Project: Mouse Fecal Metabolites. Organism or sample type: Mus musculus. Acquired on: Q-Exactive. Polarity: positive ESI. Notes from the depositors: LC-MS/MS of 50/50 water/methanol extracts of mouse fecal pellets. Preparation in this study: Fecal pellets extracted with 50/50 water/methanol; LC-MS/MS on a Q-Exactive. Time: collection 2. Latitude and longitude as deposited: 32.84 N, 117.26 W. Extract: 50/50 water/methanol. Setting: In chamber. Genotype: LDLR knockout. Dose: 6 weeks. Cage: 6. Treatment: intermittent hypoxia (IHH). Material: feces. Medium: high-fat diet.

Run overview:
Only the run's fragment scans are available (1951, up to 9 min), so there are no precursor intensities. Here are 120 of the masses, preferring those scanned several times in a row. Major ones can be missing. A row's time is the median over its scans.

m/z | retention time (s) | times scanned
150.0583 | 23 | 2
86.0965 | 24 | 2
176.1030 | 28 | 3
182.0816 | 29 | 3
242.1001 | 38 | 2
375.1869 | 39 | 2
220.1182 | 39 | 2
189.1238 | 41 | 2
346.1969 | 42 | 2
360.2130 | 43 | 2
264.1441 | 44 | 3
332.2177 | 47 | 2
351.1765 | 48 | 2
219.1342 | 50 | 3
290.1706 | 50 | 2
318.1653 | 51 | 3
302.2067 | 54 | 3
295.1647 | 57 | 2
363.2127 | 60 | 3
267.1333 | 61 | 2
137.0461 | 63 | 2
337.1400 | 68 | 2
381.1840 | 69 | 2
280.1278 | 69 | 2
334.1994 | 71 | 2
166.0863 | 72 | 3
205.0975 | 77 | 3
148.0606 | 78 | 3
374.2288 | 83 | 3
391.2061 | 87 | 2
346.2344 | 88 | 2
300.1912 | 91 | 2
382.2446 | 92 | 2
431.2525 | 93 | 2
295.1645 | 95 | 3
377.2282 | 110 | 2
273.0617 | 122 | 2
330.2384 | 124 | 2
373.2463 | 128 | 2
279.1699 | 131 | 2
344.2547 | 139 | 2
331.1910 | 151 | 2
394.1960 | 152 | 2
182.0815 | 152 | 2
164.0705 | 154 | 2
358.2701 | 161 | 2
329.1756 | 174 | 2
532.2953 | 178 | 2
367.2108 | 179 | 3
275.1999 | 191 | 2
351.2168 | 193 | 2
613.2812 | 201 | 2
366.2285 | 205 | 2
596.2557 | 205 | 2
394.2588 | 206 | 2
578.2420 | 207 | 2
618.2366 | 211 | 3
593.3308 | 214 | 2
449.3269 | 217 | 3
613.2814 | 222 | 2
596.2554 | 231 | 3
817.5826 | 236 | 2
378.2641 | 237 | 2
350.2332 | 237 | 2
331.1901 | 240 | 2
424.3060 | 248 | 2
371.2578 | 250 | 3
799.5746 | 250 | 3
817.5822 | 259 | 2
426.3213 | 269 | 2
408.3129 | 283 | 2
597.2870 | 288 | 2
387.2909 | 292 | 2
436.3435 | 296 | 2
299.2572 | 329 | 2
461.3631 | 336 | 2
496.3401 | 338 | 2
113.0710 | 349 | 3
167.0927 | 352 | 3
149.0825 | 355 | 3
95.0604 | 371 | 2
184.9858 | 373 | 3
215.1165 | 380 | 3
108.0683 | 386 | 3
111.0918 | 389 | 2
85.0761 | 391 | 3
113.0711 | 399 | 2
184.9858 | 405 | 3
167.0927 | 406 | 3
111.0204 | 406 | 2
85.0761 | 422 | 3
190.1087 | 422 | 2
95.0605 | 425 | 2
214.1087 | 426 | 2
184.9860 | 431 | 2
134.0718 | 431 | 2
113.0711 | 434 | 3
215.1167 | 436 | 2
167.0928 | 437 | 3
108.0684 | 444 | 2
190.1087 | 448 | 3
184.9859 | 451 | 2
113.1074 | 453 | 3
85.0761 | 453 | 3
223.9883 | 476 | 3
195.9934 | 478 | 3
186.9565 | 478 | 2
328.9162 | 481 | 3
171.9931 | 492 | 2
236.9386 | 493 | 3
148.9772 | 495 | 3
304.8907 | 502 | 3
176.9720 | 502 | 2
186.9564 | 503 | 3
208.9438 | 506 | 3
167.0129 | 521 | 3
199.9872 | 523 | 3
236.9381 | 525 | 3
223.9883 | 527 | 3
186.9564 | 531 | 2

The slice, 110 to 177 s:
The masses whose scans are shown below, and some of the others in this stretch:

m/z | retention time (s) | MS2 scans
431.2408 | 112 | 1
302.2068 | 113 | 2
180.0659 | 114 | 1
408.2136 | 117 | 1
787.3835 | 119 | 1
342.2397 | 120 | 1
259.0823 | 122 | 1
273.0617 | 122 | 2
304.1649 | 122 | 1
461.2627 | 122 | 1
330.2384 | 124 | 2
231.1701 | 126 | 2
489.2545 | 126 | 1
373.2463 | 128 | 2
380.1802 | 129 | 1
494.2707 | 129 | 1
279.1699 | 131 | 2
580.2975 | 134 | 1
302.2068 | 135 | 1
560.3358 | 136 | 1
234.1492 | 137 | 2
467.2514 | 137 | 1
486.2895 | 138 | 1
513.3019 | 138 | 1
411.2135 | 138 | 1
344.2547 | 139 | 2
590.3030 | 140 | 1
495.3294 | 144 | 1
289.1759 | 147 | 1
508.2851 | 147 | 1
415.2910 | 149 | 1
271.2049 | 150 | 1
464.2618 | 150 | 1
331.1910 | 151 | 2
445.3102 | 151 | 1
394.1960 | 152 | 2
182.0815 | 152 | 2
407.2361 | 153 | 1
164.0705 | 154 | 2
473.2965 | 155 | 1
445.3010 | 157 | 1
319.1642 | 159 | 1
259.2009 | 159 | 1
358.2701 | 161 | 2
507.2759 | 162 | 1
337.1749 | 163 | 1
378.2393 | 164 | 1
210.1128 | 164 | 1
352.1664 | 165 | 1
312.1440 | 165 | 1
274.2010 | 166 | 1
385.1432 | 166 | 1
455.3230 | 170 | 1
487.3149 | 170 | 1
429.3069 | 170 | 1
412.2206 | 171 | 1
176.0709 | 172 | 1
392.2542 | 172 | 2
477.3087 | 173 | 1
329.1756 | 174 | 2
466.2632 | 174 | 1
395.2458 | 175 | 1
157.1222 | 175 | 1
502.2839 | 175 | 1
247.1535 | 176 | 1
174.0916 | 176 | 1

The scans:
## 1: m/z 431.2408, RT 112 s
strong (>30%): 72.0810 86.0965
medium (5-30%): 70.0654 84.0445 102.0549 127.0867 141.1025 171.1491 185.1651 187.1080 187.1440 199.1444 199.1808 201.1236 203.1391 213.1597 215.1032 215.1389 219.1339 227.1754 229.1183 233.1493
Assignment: Low-mass fragments fit 102.0549 C4H8NO2+, 86.0965 C5H12N+, 84.0445 C4H6NO+, 72.0810 C4H10N+, 70.0654 C4H8N+. Possible markers: 86.0965 (leucine or isoleucine immonium), 70.0654 (proline immonium). No formula scored well. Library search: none.

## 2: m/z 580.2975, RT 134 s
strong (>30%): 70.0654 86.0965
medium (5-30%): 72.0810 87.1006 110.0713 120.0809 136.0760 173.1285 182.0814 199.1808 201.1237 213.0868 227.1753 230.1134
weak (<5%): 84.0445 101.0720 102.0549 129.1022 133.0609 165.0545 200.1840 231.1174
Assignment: Low-mass fragments fit 120.0809 C8H10N+, 86.0965 C5H12N+, 72.0810 C4H10N+, 70.0654 C4H8N+. Possible markers: 86.0965 (leucine or isoleucine immonium), 70.0654 (proline immonium). No formula scored well. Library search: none.

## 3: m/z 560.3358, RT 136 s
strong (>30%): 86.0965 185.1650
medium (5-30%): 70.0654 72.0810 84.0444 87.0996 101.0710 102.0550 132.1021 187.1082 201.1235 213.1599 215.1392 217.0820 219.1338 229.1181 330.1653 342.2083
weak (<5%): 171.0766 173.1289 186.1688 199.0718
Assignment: Tentative composition C24H46N7O8+. The call may need more than this one scan.
Peak formulas, by exact mass:
70.0654 C4H8N+
72.0810 C4H10N+
84.0444 C4H6NO+
86.0965 C5H12N+
101.0710 C4H9N2O+
102.0550 C4H8NO2+
132.1021 C6H14NO2+
171.0766 C7H11N2O3+
173.1289 C8H17N2O2+
185.1650 C10H21N2O+
187.1082 C8H15N2O3+
201.1235 C9H17N2O3+
213.1599 C11H21N2O2+
215.1392 C10H19N2O3+
330.1653 C14H24N3O6+

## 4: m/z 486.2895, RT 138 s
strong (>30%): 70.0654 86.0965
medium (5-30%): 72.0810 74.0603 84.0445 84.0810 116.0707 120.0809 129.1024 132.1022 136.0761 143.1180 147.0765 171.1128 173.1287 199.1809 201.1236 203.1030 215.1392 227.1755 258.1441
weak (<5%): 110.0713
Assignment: C22H40N5O7+; most likely C22H39N5O7 as [M+H]+. No structure assigned.
Peak formulas, by exact mass:
70.0654 C4H8N+
72.0810 C4H10N+
74.0603 C3H8NO+
84.0445 C4H6NO+
84.0810 C5H10N+
86.0965 C5H12N+
110.0713 C5H8N3+
116.0707 C5H10NO2+
120.0809 C8H10N+
129.1024 C6H13N2O+
132.1022 C6H14NO2+
136.0761 C8H10NO+
143.1180 C7H15N2O+
147.0765 C5H11N2O3+
171.1128 C8H15N2O2+
173.1287 C8H17N2O2+
199.1809 C11H23N2O+
201.1236 C9H17N2O3+
203.1030 C8H15N2O4+
215.1392 C10H19N2O3+
227.1755 C12H23N2O2+
258.1441 C11H20N3O4+

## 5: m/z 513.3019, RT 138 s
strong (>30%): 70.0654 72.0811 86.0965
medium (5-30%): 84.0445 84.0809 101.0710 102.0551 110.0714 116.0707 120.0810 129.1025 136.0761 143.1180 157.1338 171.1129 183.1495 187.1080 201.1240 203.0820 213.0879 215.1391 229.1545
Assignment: Low-mass fragments fit 120.0810 C8H10N+, 116.0707 C5H10NO2+, 102.0551 C4H8NO2+, 101.0710 C4H9N2O+, 86.0965 C5H12N+, 84.0809 C5H10N+, 84.0445 C4H6NO+, 72.0811 C4H10N+, 70.0654 C4H8N+. Possible markers: 120.0810 (phenylalanine immonium), 86.0965 (leucine or isoleucine immonium), 70.0654 (proline immonium). Tentative formulas, best first: C22H45N2O11+, score 0.12. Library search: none.

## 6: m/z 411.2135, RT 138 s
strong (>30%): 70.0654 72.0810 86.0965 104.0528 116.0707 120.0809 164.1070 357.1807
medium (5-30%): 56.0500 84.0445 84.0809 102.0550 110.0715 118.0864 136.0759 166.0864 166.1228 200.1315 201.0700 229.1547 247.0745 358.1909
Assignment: C20H31N2O7+; most likely C20H30N2O7 as [M+H]+. No structure assigned.
Peak formulas, by exact mass:
56.0500 C3H6N+
70.0654 C4H8N+
72.0810 C4H10N+
84.0445 C4H6NO+
84.0809 C5H10N+
86.0965 C5H12N+
102.0550 C4H8NO2+
116.0707 C5H10NO2+
118.0864 C5H12NO2+
120.0809 C8H10N+
136.0759 C8H10NO+
164.1070 C10H14NO+
166.0864 C9H12NO2+
166.1228 C10H16NO+
201.0700 C16H9+
229.1547 C11H21N2O3+
357.1807 C20H25N2O4+ (loss of 3 H2O)

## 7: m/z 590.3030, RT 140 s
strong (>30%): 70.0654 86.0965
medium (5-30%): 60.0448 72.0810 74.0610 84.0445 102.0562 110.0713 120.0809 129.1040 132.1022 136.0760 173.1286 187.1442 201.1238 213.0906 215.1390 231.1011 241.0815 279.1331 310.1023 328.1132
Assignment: C25H44N5O11+; most likely C25H43N5O11 as [M+H]+. No structure assigned. Likely class: Polypeptides. This scan alone may not settle the call.
Peak formulas, by exact mass:
60.0448 C2H6NO+
70.0654 C4H8N+
72.0810 C4H10N+
74.0610 C3H8NO+
84.0445 C4H6NO+
86.0965 C5H12N+
102.0562 C4H8NO2+
110.0713 C5H8N3+
120.0809 C8H10N+
132.1022 C6H14NO2+
136.0760 C8H10NO+
173.1286 C8H17N2O2+
187.1442 C9H19N2O2+
201.1238 C9H17N2O3+
213.0906 C14H13O2+
215.1390 C10H19N2O3+
231.1011 C14H15O3+
241.0815 C10H13N2O5+
279.1331 C14H19N2O4+
310.1023 C13H16N3O6+
328.1132 C13H18N3O7+

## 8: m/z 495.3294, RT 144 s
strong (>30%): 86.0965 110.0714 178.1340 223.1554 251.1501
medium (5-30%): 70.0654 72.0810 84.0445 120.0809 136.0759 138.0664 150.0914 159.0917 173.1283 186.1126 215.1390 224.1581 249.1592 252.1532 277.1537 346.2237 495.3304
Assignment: C24H43N6O5+; most likely C24H42N6O5 as [M+H]+. No structure assigned.
Peak formulas, by exact mass:
70.0654 C4H8N+
72.0810 C4H10N+
84.0445 C4H6NO+
86.0965 C5H12N+
110.0714 C5H8N3+
120.0809 C8H10N+
136.0759 C8H10NO+
138.0664 C6H8N3O+
150.0914 C9H12NO+
159.0917 C10H11N2+
173.1283 C8H17N2O2+
178.1340 C10H16N3+
186.1126 C9H16NO3+
215.1390 C10H19N2O3+
249.1592 C14H21N2O2+
251.1501 C12H19N4O2+
277.1537 C15H21N2O3+
346.2237 C18H28N5O2+
495.3304 C24H43N6O5+ (precursor)

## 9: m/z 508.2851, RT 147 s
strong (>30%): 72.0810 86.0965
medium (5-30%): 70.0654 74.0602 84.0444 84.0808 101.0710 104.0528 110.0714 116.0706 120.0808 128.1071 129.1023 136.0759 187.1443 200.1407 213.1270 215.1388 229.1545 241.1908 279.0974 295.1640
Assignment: Tentative composition C22H42N3O10+. Another ion of the same compound would help confirm this.
Peak formulas, by exact mass:
70.0654 C4H8N+
72.0810 C4H10N+
74.0602 C3H8NO+
84.0444 C4H6NO+
84.0808 C5H10N+
86.0965 C5H12N+
101.0710 C4H9N2O+
110.0714 C5H8N3+
116.0706 C5H10NO2+
120.0808 C8H10N+
128.1071 C7H14NO+
129.1023 C6H13N2O+
136.0759 C8H10NO+
187.1443 C9H19N2O2+
213.1270 C15H17O+
215.1388 C10H19N2O3+
229.1545 C11H21N2O3+
241.1908 C13H25N2O2+
279.0974 C13H15N2O5+

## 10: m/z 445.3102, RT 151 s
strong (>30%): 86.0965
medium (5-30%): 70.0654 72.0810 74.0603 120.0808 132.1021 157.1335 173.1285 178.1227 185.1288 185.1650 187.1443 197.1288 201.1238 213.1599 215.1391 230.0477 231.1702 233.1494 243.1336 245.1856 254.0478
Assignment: Low-mass fragments fit 120.0808 C8H10N+, 86.0965 C5H12N+, 74.0603 C3H8NO+, 72.0810 C4H10N+, 70.0654 C4H8N+. Possible markers: 86.0965 (leucine or isoleucine immonium), 70.0654 (proline immonium). Tentative formulas, best first: C23H45N2O4S+, score 0.09. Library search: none.

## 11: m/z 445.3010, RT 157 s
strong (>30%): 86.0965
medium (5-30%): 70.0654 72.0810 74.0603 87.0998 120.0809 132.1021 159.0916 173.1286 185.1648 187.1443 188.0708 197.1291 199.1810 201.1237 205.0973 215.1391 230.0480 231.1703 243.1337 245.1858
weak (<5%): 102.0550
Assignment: C21H41N4O6+; most likely C21H40N4O6 as [M+H]+. No structure assigned.
Peak formulas, by exact mass:
70.0654 C4H8N+
72.0810 C4H10N+
74.0603 C3H8NO+
86.0965 C5H12N+
102.0550 C4H8NO2+
120.0809 C8H10N+
132.1021 C6H14NO2+
159.0916 C10H11N2+
173.1286 C8H17N2O2+
185.1648 C10H21N2O+
187.1443 C9H19N2O2+
188.0708 C11H10NO2+
197.1291 C10H17N2O2+
199.1810 C11H23N2O+
201.1237 C9H17N2O3+
205.0973 C11H13N2O2+
215.1391 C10H19N2O3+
231.1703 C11H23N2O3+
243.1337 C11H19N2O4+
245.1858 C12H25N2O3+

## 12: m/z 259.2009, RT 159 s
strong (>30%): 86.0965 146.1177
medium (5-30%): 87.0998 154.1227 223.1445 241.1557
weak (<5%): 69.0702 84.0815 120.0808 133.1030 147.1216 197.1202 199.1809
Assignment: Level 3: related to the [M+H]+ ion of H-Leu-Ile-OH, CCC(C)C(NC(=O)C(N)CC(C)C)C(=O)O, with +CH2 (+14.0157 Da). (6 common, 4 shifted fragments) Likely C13H26N2O3, observed as [M+H]+. Suggests one more CH2 (methylated form or homolog). Treat the relationship as a lead only.
Peak formulas, by exact mass:
69.0702 C5H9+
84.0815 C5H10N+
86.0965 C5H12N+
120.0808 C8H10N+
146.1177 C7H16NO2+
199.1809 C11H23N2O+ (loss of C2H4O2)

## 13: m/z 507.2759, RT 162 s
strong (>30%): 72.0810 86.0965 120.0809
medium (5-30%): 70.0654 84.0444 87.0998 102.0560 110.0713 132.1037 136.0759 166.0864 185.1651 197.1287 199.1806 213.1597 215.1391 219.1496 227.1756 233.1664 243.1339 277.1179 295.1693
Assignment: C25H39N4O7+; most likely C25H38N4O7 as [M+H]+. No structure assigned.
Peak formulas, by exact mass:
70.0654 C4H8N+
72.0810 C4H10N+
84.0444 C4H6NO+
86.0965 C5H12N+
102.0560 C4H8NO2+
110.0713 C5H8N3+
120.0809 C8H10N+
136.0759 C8H10NO+
166.0864 C9H12NO2+
185.1651 C10H21N2O+
197.1287 C10H17N2O2+
199.1806 C11H23N2O+
213.1597 C11H21N2O2+
215.1391 C10H19N2O3+
219.1496 C13H19N2O+
227.1756 C12H23N2O2+
233.1664 C14H21N2O+
243.1339 C11H19N2O4+
277.1179 C14H17N2O4+
295.1693 C20H23O2+

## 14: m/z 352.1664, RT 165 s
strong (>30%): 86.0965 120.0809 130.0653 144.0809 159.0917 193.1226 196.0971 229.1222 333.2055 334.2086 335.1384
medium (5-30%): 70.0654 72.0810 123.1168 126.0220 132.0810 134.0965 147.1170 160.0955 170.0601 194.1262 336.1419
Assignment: [M+H]+ of C20H21N3O3; a weak lead is Trp-Phe, NC(Cc1c[nH]c2ccccc12)C(=O)NC(Cc1ccccc1)C(=O)O or something close to it. Likely class: Carboxylic acids and derivatives.
Peak formulas, by exact mass:
70.0654 C4H8N+
72.0810 C4H10N+
86.0965 C5H12N+
120.0809 C8H10N+
123.1168 C9H15+
130.0653 C9H8N+
132.0810 C9H10N+
134.0965 C9H12N+
144.0809 C10H10N+
147.1170 C11H15+
159.0917 C10H11N2+
170.0601 C11H8NO+
193.1226 C12H17O2+
196.0971 C10H14NO3+
229.1222 C15H17O2+
335.1384 C20H19N2O3+ (loss of NH3)

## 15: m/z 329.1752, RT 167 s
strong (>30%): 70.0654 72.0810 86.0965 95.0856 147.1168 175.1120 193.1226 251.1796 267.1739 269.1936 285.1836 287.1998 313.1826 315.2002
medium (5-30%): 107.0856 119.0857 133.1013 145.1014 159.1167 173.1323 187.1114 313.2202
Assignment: Low-mass fragments fit 159.1167 C12H15+, 147.1168 C11H15+, 145.1014 C11H13+, 133.1013 C10H13+, 119.0857 C9H11+, 107.0856 C8H11+, 95.0856 C7H11+, 86.0965 C5H12N+, 72.0810 C4H10N+, 70.0654 C4H8N+. Possible markers: 86.0965 (leucine or isoleucine immonium), 70.0654 (proline immonium). No formula scored well. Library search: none.

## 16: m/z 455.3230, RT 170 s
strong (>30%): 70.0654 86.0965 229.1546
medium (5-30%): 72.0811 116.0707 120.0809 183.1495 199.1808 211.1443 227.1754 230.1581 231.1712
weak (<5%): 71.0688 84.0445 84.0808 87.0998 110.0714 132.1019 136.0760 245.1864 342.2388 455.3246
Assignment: C23H43N4O5+; most likely C23H42N4O5 as [M+H]+. No structure assigned. Likely class: Polypeptides.
Peak formulas, by exact mass:
70.0654 C4H8N+
72.0811 C4H10N+
86.0965 C5H12N+
116.0707 C5H10NO2+
120.0809 C8H10N+
183.1495 C10H19N2O+
199.1808 C11H23N2O+
211.1443 C11H19N2O2+
227.1754 C12H23N2O2+
229.1546 C11H21N2O3+
231.1712 C11H23N2O3+
455.3246 C23H43N4O5+ (precursor)

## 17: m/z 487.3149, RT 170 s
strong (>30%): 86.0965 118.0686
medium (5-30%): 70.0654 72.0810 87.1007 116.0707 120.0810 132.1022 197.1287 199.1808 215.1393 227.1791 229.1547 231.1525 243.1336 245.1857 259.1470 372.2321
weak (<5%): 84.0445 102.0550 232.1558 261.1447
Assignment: C23H43N4O7+; most likely C23H42N4O7 as [M+H]+. No structure assigned.
Peak formulas, by exact mass:
70.0654 C4H8N+
72.0810 C4H10N+
84.0445 C4H6NO+
86.0965 C5H12N+
102.0550 C4H8NO2+
116.0707 C5H10NO2+
120.0810 C8H10N+
132.1022 C6H14NO2+
197.1287 C10H17N2O2+
199.1808 C11H23N2O+
215.1393 C10H19N2O3+
227.1791 C17H23+
229.1547 C11H21N2O3+
243.1336 C11H19N2O4+
245.1857 C12H25N2O3+
259.1470 C20H19+

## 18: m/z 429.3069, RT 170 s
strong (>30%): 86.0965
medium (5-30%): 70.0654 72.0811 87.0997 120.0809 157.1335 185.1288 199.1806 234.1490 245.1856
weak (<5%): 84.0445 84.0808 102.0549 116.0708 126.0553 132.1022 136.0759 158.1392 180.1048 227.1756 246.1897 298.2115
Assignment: C21H41N4O5+; most likely C21H40N4O5 as [M+H]+. No structure assigned. Likely class: Polypeptides.
Peak formulas, by exact mass:
70.0654 C4H8N+
72.0811 C4H10N+
84.0445 C4H6NO+
86.0965 C5H12N+
120.0809 C8H10N+
132.1022 C6H14NO2+
157.1335 C8H17N2O+
185.1288 C9H17N2O2+
199.1806 C11H23N2O+
234.1490 C14H20NO2+
245.1856 C12H25N2O3+
298.2115 C15H28N3O3+

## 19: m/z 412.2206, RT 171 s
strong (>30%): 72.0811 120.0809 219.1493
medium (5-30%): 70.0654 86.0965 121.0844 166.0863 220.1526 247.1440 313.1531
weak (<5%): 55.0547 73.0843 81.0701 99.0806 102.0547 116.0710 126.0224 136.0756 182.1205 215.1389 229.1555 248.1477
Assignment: C23H30N3O4+; most likely C23H29N3O4 as [M+H]+. No structure assigned.
Candidates for C23H29N3O4 [M+H]+, with the chance of each:
Val-Phe-Phe, CC(C)C(N)C(=O)NC(Cc1ccccc1)C(=O)NC(Cc1ccccc1)C(=O)O: 8%
Phe-Val-Phe, CC(C)C(NC(=O)C(N)Cc1ccccc1)C(=O)NC(Cc1ccccc1)C(=O)O: 4%
other: 88%
Peak formulas, by exact mass:
70.0654 C4H8N+
72.0811 C4H10N+
81.0701 C6H9+
86.0965 C5H12N+
99.0806 C6H11O+
120.0809 C8H10N+
166.0863 C9H12NO2+
219.1493 C13H19N2O+
247.1440 C14H19N2O2+
313.1531 C18H21N2O3+ (loss of C5H9NO)

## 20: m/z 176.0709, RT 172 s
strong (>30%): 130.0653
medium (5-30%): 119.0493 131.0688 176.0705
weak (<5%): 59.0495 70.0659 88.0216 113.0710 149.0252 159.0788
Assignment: C10H10NO2+; most likely C10H9NO2 as [M+H]+. No structure assigned. Likely class: Indoles and derivatives.
Candidates for C10H9NO2 [M+H]+, with the chance of each:
Indole-3-acetic acid, O=C(O)Cc1c[nH]c2ccccc12: 38%
other: 62%
Peak formulas, by exact mass:
119.0493 C8H7O+ (loss of C2H3NO)
130.0653 C9H8N+ (loss of CH2O2)
176.0705 C10H10NO2+ (precursor)

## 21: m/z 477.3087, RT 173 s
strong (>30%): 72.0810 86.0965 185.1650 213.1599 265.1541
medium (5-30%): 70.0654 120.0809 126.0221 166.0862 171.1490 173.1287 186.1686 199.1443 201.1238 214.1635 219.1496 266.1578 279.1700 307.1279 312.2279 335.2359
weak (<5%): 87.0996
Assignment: Appears at about the same time as scan 16, and together they fit one molecule, C23H42N4O5, as [M+H]+ there and [M+Na]+ here. Going by this scan only: C25H41N4O5+; most likely C25H40N4O5 as [M+H]+. No structure assigned. Likely class: Polypeptides.
Candidates for C25H40N4O5 [M+H]+, with the chance of each:
CC(C)CC(N)C(=O)NC(C(=O)NC(C(=O)NC(Cc1ccccc1)C(=O)O)C(C)C)C(C)C (in silico): 9%
CCC(C)C(N)C(=O)NC(C(=O)NC(C(=O)NC(Cc1ccccc1)C(=O)O)C(C)C)C(C)C (in silico): 5%
other: 86%
Peak formulas, by exact mass:
70.0654 C4H8N+
72.0810 C4H10N+
86.0965 C5H12N+
120.0809 C8H10N+
166.0862 C9H12NO2+
171.1490 C9H19N2O+
173.1287 C8H17N2O2+
185.1650 C10H21N2O+
199.1443 C10H19N2O2+
201.1238 C9H17N2O3+
213.1599 C11H21N2O2+
219.1496 C13H19N2O+
265.1541 C14H21N2O3+
279.1700 C15H23N2O3+
307.1279 C15H19N2O5+
312.2279 C16H30N3O3+

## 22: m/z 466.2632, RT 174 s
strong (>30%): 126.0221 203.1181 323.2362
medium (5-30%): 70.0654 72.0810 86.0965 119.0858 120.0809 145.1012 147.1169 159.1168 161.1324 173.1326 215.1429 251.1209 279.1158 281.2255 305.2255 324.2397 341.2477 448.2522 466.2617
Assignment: Composition C25H40NO5S+; not identified further. Likely class: Steroids and steroid derivatives.
Peak formulas, by exact mass:
70.0654 C4H8N+
72.0810 C4H10N+
86.0965 C5H12N+
119.0858 C9H11+
120.0809 C8H10N+
126.0221 C2H8NO3S+
145.1012 C11H13+
147.1169 C11H15+
159.1168 C12H15+
161.1324 C12H17+
173.1326 C13H17+
215.1429 C15H19O+
281.2255 C21H29+
305.2255 C23H29+
323.2362 C23H31O+
341.2477 C23H33O2+
448.2522 C25H38NO4S+ (loss of H2O)
466.2617 C25H40NO5S+ (precursor)

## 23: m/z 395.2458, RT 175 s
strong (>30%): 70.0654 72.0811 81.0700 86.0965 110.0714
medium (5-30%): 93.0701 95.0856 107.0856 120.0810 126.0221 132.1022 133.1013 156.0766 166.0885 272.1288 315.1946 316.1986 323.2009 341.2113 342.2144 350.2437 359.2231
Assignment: Neutral losses: 2 H2O to 359.2231. Low-mass fragments fit 133.1013 C10H13+, 120.0810 C8H10N+, 107.0856 C8H11+, 95.0856 C7H11+, 93.0701 C7H9+, 86.0965 C5H12N+, 81.0700 C6H9+, 72.0811 C4H10N+, 70.0654 C4H8N+. Possible markers: 120.0810 (phenylalanine immonium), 86.0965 (leucine or isoleucine immonium), 70.0654 (proline immonium). No formula scored well. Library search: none.

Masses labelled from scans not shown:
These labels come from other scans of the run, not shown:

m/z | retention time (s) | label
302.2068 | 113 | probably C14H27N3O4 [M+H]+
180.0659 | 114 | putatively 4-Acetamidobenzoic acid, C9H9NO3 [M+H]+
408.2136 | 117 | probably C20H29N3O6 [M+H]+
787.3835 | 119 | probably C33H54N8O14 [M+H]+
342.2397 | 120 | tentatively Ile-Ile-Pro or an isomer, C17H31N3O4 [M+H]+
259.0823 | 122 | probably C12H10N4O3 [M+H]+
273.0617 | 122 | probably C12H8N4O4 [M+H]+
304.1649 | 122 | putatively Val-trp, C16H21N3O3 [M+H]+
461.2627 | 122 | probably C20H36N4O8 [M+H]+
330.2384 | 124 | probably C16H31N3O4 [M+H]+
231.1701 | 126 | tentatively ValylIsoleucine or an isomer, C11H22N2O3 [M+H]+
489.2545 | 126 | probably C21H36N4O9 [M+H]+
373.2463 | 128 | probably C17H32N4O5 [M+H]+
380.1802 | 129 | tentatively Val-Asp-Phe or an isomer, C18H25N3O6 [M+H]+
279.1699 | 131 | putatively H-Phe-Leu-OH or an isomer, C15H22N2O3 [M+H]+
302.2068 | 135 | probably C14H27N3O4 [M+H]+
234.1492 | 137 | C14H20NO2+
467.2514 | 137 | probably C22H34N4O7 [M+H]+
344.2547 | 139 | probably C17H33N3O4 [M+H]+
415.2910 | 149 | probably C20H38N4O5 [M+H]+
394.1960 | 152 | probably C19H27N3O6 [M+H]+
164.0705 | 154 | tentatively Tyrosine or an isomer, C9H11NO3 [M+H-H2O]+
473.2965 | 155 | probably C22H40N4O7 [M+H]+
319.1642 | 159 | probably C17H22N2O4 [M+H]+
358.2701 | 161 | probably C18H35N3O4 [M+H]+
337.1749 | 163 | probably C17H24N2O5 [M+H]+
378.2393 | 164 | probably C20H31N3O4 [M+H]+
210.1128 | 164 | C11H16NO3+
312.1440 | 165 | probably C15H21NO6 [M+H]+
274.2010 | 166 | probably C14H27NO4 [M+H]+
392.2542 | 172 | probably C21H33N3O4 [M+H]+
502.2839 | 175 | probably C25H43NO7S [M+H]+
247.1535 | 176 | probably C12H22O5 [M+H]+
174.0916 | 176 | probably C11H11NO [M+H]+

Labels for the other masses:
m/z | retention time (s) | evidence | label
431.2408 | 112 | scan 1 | no label
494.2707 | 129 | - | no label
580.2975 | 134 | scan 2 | no label
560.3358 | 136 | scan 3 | tentatively C24H46N7O8+
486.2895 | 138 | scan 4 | probably C22H39N5O7 [M+H]+
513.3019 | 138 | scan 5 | no label
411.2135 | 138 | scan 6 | probably C20H30N2O7 [M+H]+
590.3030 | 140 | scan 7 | probably C25H43N5O11 [M+H]+
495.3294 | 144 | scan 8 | probably C24H42N6O5 [M+H]+
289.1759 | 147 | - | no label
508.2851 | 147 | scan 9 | tentatively C22H42N3O10+
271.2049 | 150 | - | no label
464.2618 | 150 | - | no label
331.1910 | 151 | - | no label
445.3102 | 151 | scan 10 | no label
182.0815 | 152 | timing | probably [M+H]+ of the molecule that gives 164.0705 (tentatively Tyrosine or an isomer)
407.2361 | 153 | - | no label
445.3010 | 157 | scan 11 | probably C21H40N4O6 [M+H]+
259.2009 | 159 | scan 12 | probably C13H26N2O3 [M+H]+
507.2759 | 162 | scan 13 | probably C25H38N4O7 [M+H]+
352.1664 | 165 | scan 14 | tentatively Trp-Phe or an isomer, C20H21N3O3 [M+H]+
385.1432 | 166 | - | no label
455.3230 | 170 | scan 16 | probably C23H42N4O5 [M+H]+
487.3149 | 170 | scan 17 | probably C23H42N4O7 [M+H]+
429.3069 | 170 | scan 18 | probably C21H40N4O5 [M+H]+
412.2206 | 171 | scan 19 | probably C23H29N3O4 [M+H]+
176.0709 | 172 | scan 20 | probably C10H9NO2 [M+H]+
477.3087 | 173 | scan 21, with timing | probably C25H40N4O5 [M+H]+, though it may just be [M+Na]+ of the molecule that gives 455.3230 (C23H42N4O5)
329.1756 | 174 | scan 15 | no label
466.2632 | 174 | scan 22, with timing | probably [M+H-2H2O]+ of the molecule that gives 502.2839 (C25H43NO7S)
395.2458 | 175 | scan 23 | no label
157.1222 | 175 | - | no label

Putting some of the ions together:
- At 154 s, 2 masses probably come from one molecule, tentatively Tyrosine or an isomer (C9H11NO3): 164.0705 [M+H-H2O]+ and 182.0815 [M+H]+.
- At 175 s, 2 masses probably come from one molecule, C25H43NO7S: 502.2839 [M+H]+ and 466.2632 [M+H-2H2O]+.